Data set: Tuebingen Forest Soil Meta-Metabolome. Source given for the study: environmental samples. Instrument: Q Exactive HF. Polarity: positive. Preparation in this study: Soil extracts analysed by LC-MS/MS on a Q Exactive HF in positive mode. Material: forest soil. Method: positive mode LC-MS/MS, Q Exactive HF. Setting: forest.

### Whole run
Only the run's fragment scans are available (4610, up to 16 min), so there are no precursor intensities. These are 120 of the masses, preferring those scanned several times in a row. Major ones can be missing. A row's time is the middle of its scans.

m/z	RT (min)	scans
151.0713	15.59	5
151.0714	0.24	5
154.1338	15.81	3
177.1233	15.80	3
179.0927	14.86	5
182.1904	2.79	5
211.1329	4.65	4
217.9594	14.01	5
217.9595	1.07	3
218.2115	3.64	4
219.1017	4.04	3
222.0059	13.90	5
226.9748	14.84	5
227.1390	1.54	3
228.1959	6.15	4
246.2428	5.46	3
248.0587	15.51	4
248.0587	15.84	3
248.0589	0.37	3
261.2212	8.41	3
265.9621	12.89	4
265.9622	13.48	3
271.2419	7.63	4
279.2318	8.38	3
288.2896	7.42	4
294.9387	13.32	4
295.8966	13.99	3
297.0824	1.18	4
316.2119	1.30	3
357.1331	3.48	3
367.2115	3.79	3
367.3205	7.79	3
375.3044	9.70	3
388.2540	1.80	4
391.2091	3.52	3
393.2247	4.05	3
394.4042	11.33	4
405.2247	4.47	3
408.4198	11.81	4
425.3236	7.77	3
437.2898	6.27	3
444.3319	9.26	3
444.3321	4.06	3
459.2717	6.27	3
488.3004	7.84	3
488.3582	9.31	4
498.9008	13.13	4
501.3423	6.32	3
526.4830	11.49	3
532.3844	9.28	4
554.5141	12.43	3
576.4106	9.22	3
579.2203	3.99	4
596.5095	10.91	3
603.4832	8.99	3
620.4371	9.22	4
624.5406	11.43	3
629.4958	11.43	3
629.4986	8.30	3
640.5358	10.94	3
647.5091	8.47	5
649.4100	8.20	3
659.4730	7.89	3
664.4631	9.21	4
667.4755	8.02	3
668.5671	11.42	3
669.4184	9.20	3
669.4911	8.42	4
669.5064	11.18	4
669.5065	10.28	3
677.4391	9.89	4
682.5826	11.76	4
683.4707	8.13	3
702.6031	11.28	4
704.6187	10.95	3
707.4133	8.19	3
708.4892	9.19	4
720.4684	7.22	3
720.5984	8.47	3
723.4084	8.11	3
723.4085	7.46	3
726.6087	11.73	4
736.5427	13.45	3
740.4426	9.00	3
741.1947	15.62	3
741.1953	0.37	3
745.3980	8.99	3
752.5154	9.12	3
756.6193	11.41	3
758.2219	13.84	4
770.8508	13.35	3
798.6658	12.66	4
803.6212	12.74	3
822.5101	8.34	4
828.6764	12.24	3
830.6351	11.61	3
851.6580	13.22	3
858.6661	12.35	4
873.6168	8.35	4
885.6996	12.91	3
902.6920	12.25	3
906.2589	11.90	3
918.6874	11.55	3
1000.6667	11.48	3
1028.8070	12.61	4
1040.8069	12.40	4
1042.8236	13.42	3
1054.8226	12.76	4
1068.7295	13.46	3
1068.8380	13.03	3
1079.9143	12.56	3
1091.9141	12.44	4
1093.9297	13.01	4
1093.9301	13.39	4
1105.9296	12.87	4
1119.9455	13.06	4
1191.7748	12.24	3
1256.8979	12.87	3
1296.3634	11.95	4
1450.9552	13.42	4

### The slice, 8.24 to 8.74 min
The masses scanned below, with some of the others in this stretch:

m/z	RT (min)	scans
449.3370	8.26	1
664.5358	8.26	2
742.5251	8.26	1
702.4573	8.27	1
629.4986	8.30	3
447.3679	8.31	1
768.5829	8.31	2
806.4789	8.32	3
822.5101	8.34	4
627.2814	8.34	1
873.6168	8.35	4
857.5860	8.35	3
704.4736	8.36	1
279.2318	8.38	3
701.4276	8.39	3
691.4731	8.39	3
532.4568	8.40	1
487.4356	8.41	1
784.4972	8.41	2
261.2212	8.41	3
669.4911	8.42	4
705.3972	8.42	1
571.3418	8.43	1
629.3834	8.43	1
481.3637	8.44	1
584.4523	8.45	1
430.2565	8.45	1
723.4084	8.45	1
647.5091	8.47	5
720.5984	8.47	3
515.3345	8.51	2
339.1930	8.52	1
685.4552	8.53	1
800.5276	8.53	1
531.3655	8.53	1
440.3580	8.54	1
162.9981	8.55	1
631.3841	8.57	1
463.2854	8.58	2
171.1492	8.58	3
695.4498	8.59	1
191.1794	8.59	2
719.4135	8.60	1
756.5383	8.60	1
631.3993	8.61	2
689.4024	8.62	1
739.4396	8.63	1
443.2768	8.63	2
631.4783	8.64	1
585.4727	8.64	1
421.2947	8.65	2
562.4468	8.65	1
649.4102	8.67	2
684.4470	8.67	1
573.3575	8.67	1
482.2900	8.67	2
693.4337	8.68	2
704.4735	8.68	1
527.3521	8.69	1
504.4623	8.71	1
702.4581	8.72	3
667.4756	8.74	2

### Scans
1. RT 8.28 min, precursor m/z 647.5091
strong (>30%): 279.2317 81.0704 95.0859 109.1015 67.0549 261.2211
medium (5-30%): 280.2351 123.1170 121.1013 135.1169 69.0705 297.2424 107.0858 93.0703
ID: Best ion formula, uncertain: C36H71O9+. This ion alone may not settle the call. (p = 0.82)

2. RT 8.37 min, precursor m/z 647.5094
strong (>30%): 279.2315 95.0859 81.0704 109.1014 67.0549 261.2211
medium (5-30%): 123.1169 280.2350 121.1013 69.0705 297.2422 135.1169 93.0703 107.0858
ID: Best ion formula, uncertain: C36H71O9+. This ion alone may not settle the call. (p = 0.69)

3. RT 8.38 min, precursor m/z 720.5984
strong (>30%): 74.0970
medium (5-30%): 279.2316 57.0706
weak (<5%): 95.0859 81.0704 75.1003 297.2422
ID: Ranked ion formulas (unconfirmed): C40H82NO9+ 0.44. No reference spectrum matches.

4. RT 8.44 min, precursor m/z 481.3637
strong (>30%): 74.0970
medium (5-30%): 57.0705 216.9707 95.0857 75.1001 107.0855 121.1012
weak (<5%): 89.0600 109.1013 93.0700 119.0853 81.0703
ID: Best ion formula, uncertain: C27H49N2O5+. This ion alone may not settle the call. (p = 0.84)

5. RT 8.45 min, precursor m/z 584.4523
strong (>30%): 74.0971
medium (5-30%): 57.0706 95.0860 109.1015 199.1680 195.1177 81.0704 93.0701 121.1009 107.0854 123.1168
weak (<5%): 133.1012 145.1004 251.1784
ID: Fragments with one fitting formula: 109.1015 C8H13+, 107.0854 C8H11+, 95.0860 C7H11+, 93.0701 C7H9+, 81.0704 C6H9+. No confident formula. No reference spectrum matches.

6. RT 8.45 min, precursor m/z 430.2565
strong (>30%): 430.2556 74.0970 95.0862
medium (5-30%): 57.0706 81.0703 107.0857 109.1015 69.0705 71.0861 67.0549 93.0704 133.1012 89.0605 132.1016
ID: Ion C23H37NNaO5+, likely [M+Na]+ of C23H37NO5; structure open. This ion alone may not settle the call. (p = 0.78)

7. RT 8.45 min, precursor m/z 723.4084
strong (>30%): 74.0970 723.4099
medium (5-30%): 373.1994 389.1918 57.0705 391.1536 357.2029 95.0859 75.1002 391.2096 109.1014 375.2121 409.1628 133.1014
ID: Fragments with one fitting formula: 109.1014 C8H13+, 95.0859 C7H11+. No confident formula. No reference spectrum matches.

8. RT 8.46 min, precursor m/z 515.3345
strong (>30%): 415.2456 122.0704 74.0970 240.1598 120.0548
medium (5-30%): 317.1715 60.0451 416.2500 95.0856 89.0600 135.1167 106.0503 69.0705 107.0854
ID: Fragments with one fitting formula: 107.0854 C8H11+, 106.0503 C3H8NO3+, 95.0856 C7H11+, 89.0600 C4H9O2+. No confident formula. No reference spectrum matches.

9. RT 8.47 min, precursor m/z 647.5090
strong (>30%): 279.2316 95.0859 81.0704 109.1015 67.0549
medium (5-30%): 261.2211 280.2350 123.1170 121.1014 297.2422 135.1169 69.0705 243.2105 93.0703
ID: Ranked ion formulas (unconfirmed): C36H71O9+ 0.83. If right, neutral C36H70O9, [M+H]+. Under C36H71O9+: fragment formulas: 279.2316 C18H31O2+, 95.0859 C7H11+. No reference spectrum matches.

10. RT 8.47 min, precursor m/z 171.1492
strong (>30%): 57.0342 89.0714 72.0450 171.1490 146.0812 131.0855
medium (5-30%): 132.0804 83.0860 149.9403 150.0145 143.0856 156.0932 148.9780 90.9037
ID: Peaks explained: 89.0714 C3H9N2O+, 57.0342 C3H5O+. Ion C9H19N2O+, likely [M+H]+ of C9H18N2O; structure open. (p = 0.80)

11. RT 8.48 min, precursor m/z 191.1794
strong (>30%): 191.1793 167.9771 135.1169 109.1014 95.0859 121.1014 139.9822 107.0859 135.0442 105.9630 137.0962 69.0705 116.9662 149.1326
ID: Losses from the precursor: C3H6 to 149.1326. Peaks explained: 149.1326 C11H17+, 109.1014 C8H13+, 107.0859 C8H11+, 95.0859 C7H11+, 69.0705 C5H9+. Best ion formula, uncertain: C14H23+. (p = 0.80)

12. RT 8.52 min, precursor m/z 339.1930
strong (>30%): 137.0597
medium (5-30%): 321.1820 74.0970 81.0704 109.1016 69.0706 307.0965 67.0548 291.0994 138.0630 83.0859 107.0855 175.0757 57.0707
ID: Ion C20H28NaO3+, likely [M+Na]+ of C20H28O3; structure open. (p = 0.93).
Ranked candidates for C20H28O3 [M+Na]+:
- CC(C)c1ccc2c(c1)C(O)CC1C(C)(C(=O)O)CCCC21C: 0.07
- Pisiferic acid, CC(C)c1cc2c(cc1O)C1(C(=O)O)CCCC(C)(C)C1CC2: 0.04
- something else: 0.89

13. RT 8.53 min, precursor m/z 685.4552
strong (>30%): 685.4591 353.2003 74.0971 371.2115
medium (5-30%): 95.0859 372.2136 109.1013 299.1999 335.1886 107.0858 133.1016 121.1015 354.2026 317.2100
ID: Best ion formula, uncertain: C37H59N6O6+. The selected precursor is its M+2 isotope peak. (p = 0.68)

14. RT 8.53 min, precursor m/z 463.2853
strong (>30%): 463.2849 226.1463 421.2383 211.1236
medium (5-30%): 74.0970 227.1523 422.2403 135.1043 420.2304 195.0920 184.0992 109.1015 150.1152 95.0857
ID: Losses from the precursor: C3H6 to 421.2383. Fragments with one fitting formula: 109.1015 C8H13+, 95.0857 C7H11+, 74.0970 C4H12N+. Ranked ion formulas (unconfirmed): C31H35N4+ 0.36. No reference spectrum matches.

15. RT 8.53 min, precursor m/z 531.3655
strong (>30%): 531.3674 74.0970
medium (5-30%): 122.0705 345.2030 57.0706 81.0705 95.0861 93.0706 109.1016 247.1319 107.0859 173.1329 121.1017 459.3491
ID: Best ion formula, uncertain: C30H52NaO6+.

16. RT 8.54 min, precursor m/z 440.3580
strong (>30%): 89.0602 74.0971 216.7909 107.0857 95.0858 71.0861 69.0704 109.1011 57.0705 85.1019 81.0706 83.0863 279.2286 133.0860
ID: The ion is C22H50NO7+. (p = 0.98) Likely class: Organooxygen compounds. This scan alone may not settle the call.

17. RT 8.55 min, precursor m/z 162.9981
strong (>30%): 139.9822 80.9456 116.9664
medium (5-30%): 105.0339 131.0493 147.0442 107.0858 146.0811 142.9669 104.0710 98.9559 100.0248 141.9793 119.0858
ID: Likely inorganic or metal-containing ion. This scan alone may not settle the call. (p = 0.78)

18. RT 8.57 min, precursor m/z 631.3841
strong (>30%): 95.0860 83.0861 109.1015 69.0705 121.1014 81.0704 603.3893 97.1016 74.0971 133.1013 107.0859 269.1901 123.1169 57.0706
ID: Losses from the precursor: CO to 603.3893. Fragments with one fitting formula: 109.1015 C8H13+, 97.1016 C7H13+, 95.0860 C7H11+, 83.0861 C6H11+, 81.0704 C6H9+. No confident formula. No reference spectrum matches.

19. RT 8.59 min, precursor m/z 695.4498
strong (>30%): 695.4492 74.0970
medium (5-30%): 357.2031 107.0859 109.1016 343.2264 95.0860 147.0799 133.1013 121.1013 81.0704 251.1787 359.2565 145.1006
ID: Fragments with one fitting formula: 109.1016 C8H13+, 107.0859 C8H11+, 95.0860 C7H11+, 81.0704 C6H9+. No confident formula. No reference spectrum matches.

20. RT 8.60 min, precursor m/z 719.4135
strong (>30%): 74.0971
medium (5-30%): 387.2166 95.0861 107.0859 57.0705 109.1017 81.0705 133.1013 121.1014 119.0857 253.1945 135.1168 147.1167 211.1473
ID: Fragments with one fitting formula: 119.0857 C9H11+, 109.1017 C8H13+, 107.0859 C8H11+, 95.0861 C7H11+. No confident formula. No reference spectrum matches.

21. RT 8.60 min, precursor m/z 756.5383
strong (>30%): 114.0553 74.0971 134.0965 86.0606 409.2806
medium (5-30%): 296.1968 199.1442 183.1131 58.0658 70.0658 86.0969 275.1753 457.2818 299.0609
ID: Fragments with one fitting formula: 134.0965 C9H12N+, 114.0553 C5H8NO2+, 86.0969 C5H12N+, 86.0606 C4H8NO+. No confident formula. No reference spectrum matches.

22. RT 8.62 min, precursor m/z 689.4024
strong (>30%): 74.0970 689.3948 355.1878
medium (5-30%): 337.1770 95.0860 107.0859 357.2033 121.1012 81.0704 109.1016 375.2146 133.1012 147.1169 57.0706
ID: Best ion formula, uncertain: C40H58NaO8+. This ion alone may not settle the call. (p = 0.68)

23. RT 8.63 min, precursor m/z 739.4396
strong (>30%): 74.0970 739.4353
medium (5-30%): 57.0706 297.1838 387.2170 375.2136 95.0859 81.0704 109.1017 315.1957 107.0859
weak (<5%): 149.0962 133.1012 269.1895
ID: Fragments with one fitting formula: 109.1017 C8H13+, 107.0859 C8H11+, 95.0859 C7H11+, 81.0704 C6H9+, 74.0970 C4H12N+. No confident formula. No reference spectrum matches.

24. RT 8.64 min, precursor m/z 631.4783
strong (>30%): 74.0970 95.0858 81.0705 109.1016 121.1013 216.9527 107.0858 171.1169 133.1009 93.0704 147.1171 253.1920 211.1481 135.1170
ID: Fragments with one fitting formula: 171.1169 C13H15+, 109.1016 C8H13+, 107.0858 C8H11+, 95.0858 C7H11+, 93.0704 C7H9+. No confident formula. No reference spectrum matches.

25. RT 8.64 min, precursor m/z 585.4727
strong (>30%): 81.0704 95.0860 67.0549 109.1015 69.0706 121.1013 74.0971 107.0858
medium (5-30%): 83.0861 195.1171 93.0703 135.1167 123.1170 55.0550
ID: Best ion formula, uncertain: C34H65O7+. This spectrum alone may not be enough to confirm it. (p = 0.55)

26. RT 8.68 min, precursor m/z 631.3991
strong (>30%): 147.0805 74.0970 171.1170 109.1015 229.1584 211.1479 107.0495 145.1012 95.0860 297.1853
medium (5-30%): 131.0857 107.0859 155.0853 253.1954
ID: Fragments with one fitting formula: 171.1170 C13H15+, 131.0857 C10H11+, 109.1015 C8H13+, 107.0495 C7H7O+, 95.0860 C7H11+. No confident formula. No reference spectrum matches.

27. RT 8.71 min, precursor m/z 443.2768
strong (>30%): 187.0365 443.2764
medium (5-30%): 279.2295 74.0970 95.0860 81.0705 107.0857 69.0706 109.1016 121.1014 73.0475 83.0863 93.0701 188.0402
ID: Ion C25H40NaO5+, likely [M+Na]+ of C25H40O5; structure open. (p = 0.96)

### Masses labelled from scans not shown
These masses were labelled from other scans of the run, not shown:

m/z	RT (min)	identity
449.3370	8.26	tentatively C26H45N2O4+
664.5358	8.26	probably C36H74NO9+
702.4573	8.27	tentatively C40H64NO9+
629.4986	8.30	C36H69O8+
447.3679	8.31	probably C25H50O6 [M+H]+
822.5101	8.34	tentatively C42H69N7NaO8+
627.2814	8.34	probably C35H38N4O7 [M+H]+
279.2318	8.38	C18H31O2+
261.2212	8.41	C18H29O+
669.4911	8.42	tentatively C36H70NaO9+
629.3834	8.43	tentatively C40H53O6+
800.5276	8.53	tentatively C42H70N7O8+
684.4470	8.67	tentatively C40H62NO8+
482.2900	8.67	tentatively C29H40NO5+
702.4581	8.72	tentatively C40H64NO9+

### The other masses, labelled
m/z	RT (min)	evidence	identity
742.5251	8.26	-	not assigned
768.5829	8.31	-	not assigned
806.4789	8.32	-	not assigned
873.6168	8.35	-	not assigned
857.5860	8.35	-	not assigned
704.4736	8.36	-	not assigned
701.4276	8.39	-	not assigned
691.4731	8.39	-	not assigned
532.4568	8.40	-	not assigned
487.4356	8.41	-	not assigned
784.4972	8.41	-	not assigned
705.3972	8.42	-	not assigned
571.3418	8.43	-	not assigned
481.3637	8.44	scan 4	tentatively C27H49N2O5+
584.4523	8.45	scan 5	not assigned
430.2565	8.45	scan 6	probably C23H37NO5 [M+Na]+
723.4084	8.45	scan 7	not assigned
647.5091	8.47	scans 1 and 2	tentatively C36H71O9+
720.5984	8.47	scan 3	not assigned
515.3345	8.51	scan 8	not assigned
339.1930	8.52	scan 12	probably C20H28O3 [M+Na]+
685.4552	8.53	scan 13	perhaps an isotope peak of C37H59N6O6+
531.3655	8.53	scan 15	tentatively C30H52NaO6+
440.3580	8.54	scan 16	probably C22H50NO7+
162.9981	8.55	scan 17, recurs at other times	probably an inorganic or metal-containing ion (perhaps background, or a peak's tail)
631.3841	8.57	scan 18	not assigned
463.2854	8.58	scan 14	not assigned
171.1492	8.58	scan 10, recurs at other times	probably C9H18N2O [M+H]+ (perhaps background, or a peak's tail)
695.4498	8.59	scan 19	not assigned
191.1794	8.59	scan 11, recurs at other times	tentatively C14H23+ (perhaps background, or a peak's tail)
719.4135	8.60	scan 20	not assigned
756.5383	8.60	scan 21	not assigned
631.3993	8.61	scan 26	not assigned
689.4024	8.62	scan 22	tentatively C40H58NaO8+
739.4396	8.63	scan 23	not assigned
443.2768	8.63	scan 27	probably C25H40O5 [M+Na]+
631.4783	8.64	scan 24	not assigned
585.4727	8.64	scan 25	tentatively C34H65O7+
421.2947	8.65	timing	probably [M+H]+ of the molecule that gives 443.2768 (C25H40O5)
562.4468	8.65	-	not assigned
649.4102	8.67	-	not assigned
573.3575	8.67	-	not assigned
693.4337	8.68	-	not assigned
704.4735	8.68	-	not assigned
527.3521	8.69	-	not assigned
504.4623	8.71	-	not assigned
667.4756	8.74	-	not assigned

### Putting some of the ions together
- At 8.63 min, 2 masses probably come from one molecule, C25H40O5: 443.2768 [M+Na]+ and 421.2947 [M+H]+.